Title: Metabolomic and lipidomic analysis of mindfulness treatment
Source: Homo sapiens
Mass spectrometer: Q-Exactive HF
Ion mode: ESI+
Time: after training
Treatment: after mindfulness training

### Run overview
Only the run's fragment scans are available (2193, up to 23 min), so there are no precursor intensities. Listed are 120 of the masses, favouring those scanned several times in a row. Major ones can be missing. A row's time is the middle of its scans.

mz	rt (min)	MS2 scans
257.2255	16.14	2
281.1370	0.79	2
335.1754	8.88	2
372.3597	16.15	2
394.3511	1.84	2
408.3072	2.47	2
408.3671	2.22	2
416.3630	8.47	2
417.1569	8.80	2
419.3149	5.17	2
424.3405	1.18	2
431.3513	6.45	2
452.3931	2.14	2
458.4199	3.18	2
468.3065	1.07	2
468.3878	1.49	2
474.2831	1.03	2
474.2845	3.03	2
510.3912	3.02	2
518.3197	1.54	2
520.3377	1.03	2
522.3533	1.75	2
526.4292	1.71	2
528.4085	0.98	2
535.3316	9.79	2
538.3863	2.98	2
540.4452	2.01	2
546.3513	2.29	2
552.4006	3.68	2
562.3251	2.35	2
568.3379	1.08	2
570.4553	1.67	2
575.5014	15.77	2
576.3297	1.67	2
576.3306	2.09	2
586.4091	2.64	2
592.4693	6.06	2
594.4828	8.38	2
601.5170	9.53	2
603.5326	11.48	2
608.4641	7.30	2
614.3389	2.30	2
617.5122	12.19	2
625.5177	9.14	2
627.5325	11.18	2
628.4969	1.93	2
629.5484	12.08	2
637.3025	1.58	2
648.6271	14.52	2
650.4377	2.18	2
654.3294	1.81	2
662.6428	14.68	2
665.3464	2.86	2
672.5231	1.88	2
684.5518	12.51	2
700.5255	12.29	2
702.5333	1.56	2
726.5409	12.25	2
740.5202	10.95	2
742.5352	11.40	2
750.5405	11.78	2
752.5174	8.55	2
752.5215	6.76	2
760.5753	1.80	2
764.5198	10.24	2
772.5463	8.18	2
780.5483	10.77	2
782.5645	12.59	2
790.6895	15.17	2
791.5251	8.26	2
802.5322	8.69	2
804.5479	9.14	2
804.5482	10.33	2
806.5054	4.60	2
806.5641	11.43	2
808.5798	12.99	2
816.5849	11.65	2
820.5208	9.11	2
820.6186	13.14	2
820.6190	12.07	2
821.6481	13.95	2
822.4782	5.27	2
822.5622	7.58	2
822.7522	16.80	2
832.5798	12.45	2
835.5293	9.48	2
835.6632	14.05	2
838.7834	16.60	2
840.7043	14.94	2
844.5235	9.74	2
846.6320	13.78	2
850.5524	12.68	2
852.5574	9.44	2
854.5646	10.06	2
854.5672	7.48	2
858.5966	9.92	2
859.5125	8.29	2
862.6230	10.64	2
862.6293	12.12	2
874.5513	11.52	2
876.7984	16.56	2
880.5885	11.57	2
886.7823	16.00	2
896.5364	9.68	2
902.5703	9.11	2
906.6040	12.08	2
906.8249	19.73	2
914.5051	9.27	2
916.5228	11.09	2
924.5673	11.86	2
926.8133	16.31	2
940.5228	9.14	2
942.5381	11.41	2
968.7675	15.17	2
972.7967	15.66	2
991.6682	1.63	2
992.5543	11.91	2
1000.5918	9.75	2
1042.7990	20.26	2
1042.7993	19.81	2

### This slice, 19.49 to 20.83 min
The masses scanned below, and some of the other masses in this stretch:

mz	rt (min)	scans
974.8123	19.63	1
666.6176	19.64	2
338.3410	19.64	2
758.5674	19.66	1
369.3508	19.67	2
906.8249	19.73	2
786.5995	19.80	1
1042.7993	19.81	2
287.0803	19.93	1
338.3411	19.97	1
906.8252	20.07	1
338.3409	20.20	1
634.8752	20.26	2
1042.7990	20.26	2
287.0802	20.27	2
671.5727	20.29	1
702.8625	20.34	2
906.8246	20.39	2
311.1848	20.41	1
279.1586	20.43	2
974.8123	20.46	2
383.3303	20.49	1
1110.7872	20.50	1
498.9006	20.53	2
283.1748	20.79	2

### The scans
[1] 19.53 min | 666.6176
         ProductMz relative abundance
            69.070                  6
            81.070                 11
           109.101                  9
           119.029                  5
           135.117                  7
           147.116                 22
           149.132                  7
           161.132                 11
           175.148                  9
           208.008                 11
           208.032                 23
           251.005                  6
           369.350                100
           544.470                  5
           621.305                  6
Level 3: CE 18:2 | C45H76O2 | [M+NH4]+.
Peak formulas, by exact mass:
69.070: C5H9+
81.070: C6H9+
109.101: C8H13+
135.117: C10H15+
147.116: C11H15+
149.132: C11H17+
161.132: C12H17+
175.148: C13H19+

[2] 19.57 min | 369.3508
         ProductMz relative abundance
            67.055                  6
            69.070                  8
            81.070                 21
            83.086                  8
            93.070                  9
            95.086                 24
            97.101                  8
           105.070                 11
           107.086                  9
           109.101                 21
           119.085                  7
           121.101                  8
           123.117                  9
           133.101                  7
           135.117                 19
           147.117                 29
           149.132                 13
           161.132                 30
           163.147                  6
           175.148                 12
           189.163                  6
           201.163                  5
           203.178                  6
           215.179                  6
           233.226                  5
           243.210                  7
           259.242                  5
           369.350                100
Ion formula C27H45+; adduct and structure open. Class: Steroids and steroid derivatives.
Peak formulas, by exact mass:
67.055: C5H7+
69.070: C5H9+
81.070: C6H9+
83.086: C6H11+
93.070: C7H9+
95.086: C7H11+
97.101: C7H13+
105.070: C8H9+
107.086: C8H11+
109.101: C8H13+
119.085: C9H11+
121.101: C9H13+
123.117: C9H15+
133.101: C10H13+
135.117: C10H15+
147.117: C11H15+
149.132: C11H17+
161.132: C12H17+
163.147: C12H19+
175.148: C13H19+
189.163: C14H21+
201.163: C15H21+
215.179: C16H23+
233.226: C17H29+
243.210: C18H27+
259.242: C19H31+
369.350: precursor

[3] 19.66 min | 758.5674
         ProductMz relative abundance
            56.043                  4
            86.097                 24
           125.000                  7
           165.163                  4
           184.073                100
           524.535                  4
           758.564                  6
phosphatidylcholine; PC 34:2; C42H80NO8P; [M+H]+.
Peak formulas, by exact mass:
86.097: C5H12N+
125.000: C2H6O4P+
165.163: C12H21+
184.073: C5H15NO4P+
758.564: precursor

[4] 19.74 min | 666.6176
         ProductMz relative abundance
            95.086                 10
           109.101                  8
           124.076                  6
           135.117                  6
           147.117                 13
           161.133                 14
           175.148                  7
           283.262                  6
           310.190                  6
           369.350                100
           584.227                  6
cholesteryl ester; CE 18:2; C45H76O2; [M+NH4]+.
Peak formulas, by exact mass:
95.086: C7H11+
109.101: C8H13+
124.076: C7H10NO+
135.117: C10H15+
147.117: C11H15+
161.133: C12H17+
175.148: C13H19+
283.262: C18H35O2+
369.350: C27H45+

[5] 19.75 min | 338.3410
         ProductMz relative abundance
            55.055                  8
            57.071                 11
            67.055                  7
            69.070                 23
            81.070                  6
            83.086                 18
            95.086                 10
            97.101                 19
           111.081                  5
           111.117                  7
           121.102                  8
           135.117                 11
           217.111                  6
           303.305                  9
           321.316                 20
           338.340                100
[M+H]+ of C22H43NO. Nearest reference: FA 22:1 amide; the fit is partial. Class: fatty acid amide.
Peak formulas, by exact mass:
55.055: C4H7+
57.071: C4H9+
67.055: C5H7+
69.070: C5H9+
81.070: C6H9+
83.086: C6H11+
95.086: C7H11+
97.101: C7H13+
111.081: C7H11O+
111.117: C8H15+
121.102: C9H13+
135.117: C10H15+
303.305: C22H39+ (H2O + NH3 lost)
321.316: C22H41O+ (NH3 lost)
338.340: precursor

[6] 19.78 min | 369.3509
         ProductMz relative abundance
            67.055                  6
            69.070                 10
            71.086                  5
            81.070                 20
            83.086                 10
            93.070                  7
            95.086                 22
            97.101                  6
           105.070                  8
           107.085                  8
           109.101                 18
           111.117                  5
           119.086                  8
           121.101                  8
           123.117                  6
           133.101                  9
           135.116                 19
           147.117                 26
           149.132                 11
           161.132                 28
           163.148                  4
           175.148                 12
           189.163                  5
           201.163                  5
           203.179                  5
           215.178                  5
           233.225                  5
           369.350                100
Ion formula C27H45+; adduct and structure open. Class: Steroids and steroid derivatives. May be an in-source fragment.
Peak formulas, by exact mass:
67.055: C5H7+
69.070: C5H9+
71.086: C5H11+
81.070: C6H9+
83.086: C6H11+
93.070: C7H9+
95.086: C7H11+
97.101: C7H13+
105.070: C8H9+
107.085: C8H11+
109.101: C8H13+
111.117: C8H15+
119.086: C9H11+
121.101: C9H13+
123.117: C9H15+
133.101: C10H13+
135.116: C10H15+
147.117: C11H15+
149.132: C11H17+
161.132: C12H17+
163.148: C12H19+
175.148: C13H19+
189.163: C14H21+
201.163: C15H21+
369.350: precursor

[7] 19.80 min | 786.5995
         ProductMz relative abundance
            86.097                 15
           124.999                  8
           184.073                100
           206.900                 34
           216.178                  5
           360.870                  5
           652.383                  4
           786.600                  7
Fragments are those of a phosphatidylcholine. Mass fits PC 36:2, C44H84NO8P, as [M+H]+.
Peak formulas, by exact mass:
86.097: C5H12N+
124.999: C2H6O4P+
184.073: C5H15NO4P+
786.600: precursor

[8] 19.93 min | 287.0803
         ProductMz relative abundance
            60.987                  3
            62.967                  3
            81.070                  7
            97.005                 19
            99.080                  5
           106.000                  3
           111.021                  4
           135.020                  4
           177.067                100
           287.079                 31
[M+H]+ of C9H20O6P2; a weak lead is CCC1(COP(C)(=O)OC)COP(C)(=O)OC1 or something close to it. Class: Organooxygen compounds.
Candidates for C9H20O6P2 [M+H]+, with the chance of each:
CCC1(COP(C)(=O)OC)COP(C)(=O)OC1, p=0.46
none of these, p=0.54
Peak formulas, by exact mass:
81.070: C6H9+
97.005: CH6O3P+
99.080: C6H11O+
177.067: C7H14O3P+
287.079: precursor

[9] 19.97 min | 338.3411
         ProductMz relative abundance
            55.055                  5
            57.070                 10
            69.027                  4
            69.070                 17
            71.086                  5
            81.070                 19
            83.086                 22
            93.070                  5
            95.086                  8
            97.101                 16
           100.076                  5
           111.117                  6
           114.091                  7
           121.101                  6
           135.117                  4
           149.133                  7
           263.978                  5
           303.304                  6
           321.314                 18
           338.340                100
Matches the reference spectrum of FA 22:1 amide: C22H43NO, ion [M+H]+. Belongs to fatty acid amide.
Peak formulas, by exact mass:
55.055: C4H7+
57.070: C4H9+
69.070: C5H9+
71.086: C5H11+
81.070: C6H9+
83.086: C6H11+
93.070: C7H9+
95.086: C7H11+
97.101: C7H13+
100.076: C5H10NO+
111.117: C8H15+
114.091: C6H12NO+
121.101: C9H13+
135.117: C10H15+
149.133: C11H17+
303.304: C22H39+ (H2O + NH3 lost)
338.340: precursor

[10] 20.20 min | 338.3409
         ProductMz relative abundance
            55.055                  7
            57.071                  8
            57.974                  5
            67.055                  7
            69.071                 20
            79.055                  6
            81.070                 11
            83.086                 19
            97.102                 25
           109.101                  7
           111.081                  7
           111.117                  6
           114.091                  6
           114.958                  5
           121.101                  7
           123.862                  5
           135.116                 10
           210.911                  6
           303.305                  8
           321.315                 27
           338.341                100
[M+H]+ of FA 22:1 amide, C22H43NO.
Peak formulas, by exact mass:
55.055: C4H7+
57.071: C4H9+
67.055: C5H7+
69.071: C5H9+
79.055: C6H7+
81.070: C6H9+
83.086: C6H11+
97.102: C7H13+
109.101: C8H13+
111.081: C7H11O+
111.117: C8H15+
114.091: C6H12NO+
121.101: C9H13+
135.116: C10H15+
303.305: C22H39+ (H2O + NH3 lost)
321.315: C22H41O+ (NH3 lost)
338.341: precursor

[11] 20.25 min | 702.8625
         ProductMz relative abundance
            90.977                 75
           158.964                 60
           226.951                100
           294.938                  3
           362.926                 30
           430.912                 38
Likely salt cluster ion. A better scan would help confirm this.

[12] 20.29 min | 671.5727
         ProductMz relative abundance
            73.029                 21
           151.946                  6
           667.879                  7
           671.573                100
Probably CE 18:2, C45H76O2, as [M+Na]+. This ion alone may not settle the call.
Peak formulas, by exact mass:
73.029: C3H5O2+
671.573: precursor

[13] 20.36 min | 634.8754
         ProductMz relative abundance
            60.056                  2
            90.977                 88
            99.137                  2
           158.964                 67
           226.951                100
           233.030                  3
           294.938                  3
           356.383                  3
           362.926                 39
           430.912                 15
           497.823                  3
Likely salt cluster ion.

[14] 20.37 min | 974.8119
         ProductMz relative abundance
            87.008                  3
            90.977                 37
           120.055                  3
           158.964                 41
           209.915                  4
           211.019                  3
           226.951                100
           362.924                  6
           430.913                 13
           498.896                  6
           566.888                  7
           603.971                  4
Likely salt cluster ion.

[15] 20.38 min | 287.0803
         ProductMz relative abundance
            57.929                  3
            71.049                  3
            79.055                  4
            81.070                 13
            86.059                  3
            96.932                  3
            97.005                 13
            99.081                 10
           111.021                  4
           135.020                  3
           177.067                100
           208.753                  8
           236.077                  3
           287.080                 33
[M+H]+ of C9H20O6P2; a weak lead is CCC1(COP(C)(=O)OC)COP(C)(=O)OC1 or something close to it. Class: Organooxygen compounds.
Candidates for C9H20O6P2 [M+H]+, with the chance of each:
CCC1(COP(C)(=O)OC)COP(C)(=O)OC1, p=0.45
none of these, p=0.55
Peak formulas, by exact mass:
79.055: C6H7+
81.070: C6H9+
97.005: CH6O3P+
99.081: C6H11O+
111.021: C2H8O3P+
177.067: C7H14O3P+
287.080: precursor

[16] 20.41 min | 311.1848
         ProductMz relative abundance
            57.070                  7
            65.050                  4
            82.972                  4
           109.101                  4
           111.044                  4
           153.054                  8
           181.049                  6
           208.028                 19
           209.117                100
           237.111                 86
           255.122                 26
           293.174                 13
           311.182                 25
C17H27O5+; most likely C17H26O5 as [M+H]+. No structure assigned.
Peak formulas, by exact mass:
57.070: C4H9+
109.101: C8H13+
153.054: C8H9O3+
181.049: C9H9O4+
209.117: C12H17O3+
237.111: C13H17O4+ (C4H10O lost)
255.122: C13H19O5+ (C4H8 lost)
311.182: precursor

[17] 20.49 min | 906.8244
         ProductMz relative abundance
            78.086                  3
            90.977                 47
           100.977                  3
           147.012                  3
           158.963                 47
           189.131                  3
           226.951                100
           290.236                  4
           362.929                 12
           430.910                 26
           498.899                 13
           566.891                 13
Likely salt cluster ion. A better scan would help confirm this.

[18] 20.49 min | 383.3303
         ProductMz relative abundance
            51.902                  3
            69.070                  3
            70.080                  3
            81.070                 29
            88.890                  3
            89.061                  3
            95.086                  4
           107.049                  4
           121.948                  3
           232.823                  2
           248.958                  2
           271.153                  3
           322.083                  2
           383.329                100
Ion formula probably C27H43O+.
Candidates for C27H42O [M+H]+, with the chance of each:
3,5-cholestadien-7-one, CC(C)CCCC(C)C1CCC2C3C(=O)C=C4C=CCCC4(C)C3CCC12C, p=0.29
CC(C)CCCC(C)C1CCC2C3C(C=O)=C4C=CCCC4(C)C3CCC12C, p=0.09
CC(C)CCCC(C)C1CCC2C3CC(=O)C4=CC=CCC4(C)C3CCC12C, p=0.04
none of these, p=0.58
Peak formulas, by exact mass:
69.070: C5H9+
81.070: C6H9+
95.086: C7H11+
107.049: C7H7O+
383.329: precursor

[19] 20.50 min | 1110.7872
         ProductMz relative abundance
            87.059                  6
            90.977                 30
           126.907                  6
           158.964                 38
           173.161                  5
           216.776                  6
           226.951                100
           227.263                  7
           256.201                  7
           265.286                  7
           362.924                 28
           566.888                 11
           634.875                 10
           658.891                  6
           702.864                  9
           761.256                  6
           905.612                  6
Likely salt cluster ion.

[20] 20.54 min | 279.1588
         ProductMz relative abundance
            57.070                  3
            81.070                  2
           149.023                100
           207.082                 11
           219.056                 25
[M+H]+ of C16H22O4; a weak lead is Dibutyl phthalate, CCCCOC(=O)c1ccccc1C(=O)OCCCC or something close to it. Class: Benzene and substituted derivatives.
Peak formulas, by exact mass:
149.023: C8H5O3+

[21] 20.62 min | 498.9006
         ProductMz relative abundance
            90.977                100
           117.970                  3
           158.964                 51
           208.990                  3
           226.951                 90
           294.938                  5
Likely salt cluster ion.

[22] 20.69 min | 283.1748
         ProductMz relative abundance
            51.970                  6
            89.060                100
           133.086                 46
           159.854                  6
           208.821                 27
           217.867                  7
Tentatively Hexaethylene glycol, OCCOCCOCCOCCOCCOCCO (C12H26O7, [M+H]+). Class: Organooxygen compounds.
Candidates for C12H26O7 [M+H]+, with the chance of each:
Hexaethylene glycol, OCCOCCOCCOCCOCCOCCO, p=0.62
none of these, p=0.38
Peak formulas, by exact mass:
89.060: C4H9O2+
133.086: C6H13O3+

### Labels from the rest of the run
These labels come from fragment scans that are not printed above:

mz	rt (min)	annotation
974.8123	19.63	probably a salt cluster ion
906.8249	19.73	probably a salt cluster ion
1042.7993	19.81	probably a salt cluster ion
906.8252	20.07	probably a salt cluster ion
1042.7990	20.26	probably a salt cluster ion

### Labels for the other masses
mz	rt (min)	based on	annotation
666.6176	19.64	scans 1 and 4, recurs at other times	CE 18:2, C45H76O2 [M+NH4]+ (perhaps background, or a peak's tail)
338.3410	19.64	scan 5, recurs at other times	tentatively FA 22:1 amide or an isomer, C22H43NO [M+H]+, usually a lab contaminant (perhaps background, or a peak's tail)
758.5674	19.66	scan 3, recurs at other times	PC 34:2, C42H80NO8P [M+H]+ (perhaps background, or a peak's tail)
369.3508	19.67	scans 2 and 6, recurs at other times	C27H45+ (perhaps background, or a peak's tail)
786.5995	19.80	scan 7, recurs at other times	PC 36:2, C44H84NO8P [M+H]+ (perhaps background, or a peak's tail)
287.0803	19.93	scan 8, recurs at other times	tentatively CCC1(COP(C)(=O)OC)COP(C)(=O)OC1 or an isomer, C9H20O6P2 [M+H]+, usually a lab contaminant (perhaps background, or a peak's tail)
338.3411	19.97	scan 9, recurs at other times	putatively FA 22:1 amide, C22H43NO [M+H]+, usually a lab contaminant (perhaps background, or a peak's tail)
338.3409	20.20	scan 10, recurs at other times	FA 22:1 amide, C22H43NO [M+H]+, usually a lab contaminant (perhaps background, or a peak's tail)
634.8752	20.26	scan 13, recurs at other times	probably a salt cluster ion (perhaps background, or a peak's tail)
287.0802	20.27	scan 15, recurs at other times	tentatively CCC1(COP(C)(=O)OC)COP(C)(=O)OC1 or an isomer, C9H20O6P2 [M+H]+, usually a lab contaminant (perhaps background, or a peak's tail)
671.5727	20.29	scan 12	likely CE 18:2, C45H76O2 [M+Na]+
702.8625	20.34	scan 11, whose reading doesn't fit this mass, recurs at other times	not assigned (perhaps background, or a peak's tail)
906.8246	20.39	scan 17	probably a salt cluster ion
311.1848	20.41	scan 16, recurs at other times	probably C17H26O5 [M+H]+ (perhaps background, or a peak's tail)
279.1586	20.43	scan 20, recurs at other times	tentatively Dibutyl phthalate or an isomer, C16H22O4 [M+H]+, usually a lab contaminant (perhaps background, or a peak's tail)
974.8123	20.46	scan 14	probably a salt cluster ion
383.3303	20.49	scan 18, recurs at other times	tentatively C27H43O+ (perhaps background, or a peak's tail)
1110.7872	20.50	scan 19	probably a salt cluster ion
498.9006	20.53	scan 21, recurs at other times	probably a salt cluster ion (perhaps background, or a peak's tail)
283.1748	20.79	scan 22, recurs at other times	tentatively Hexaethylene glycol, C12H26O7 [M+H]+, usually a lab contaminant (perhaps background, or a peak's tail)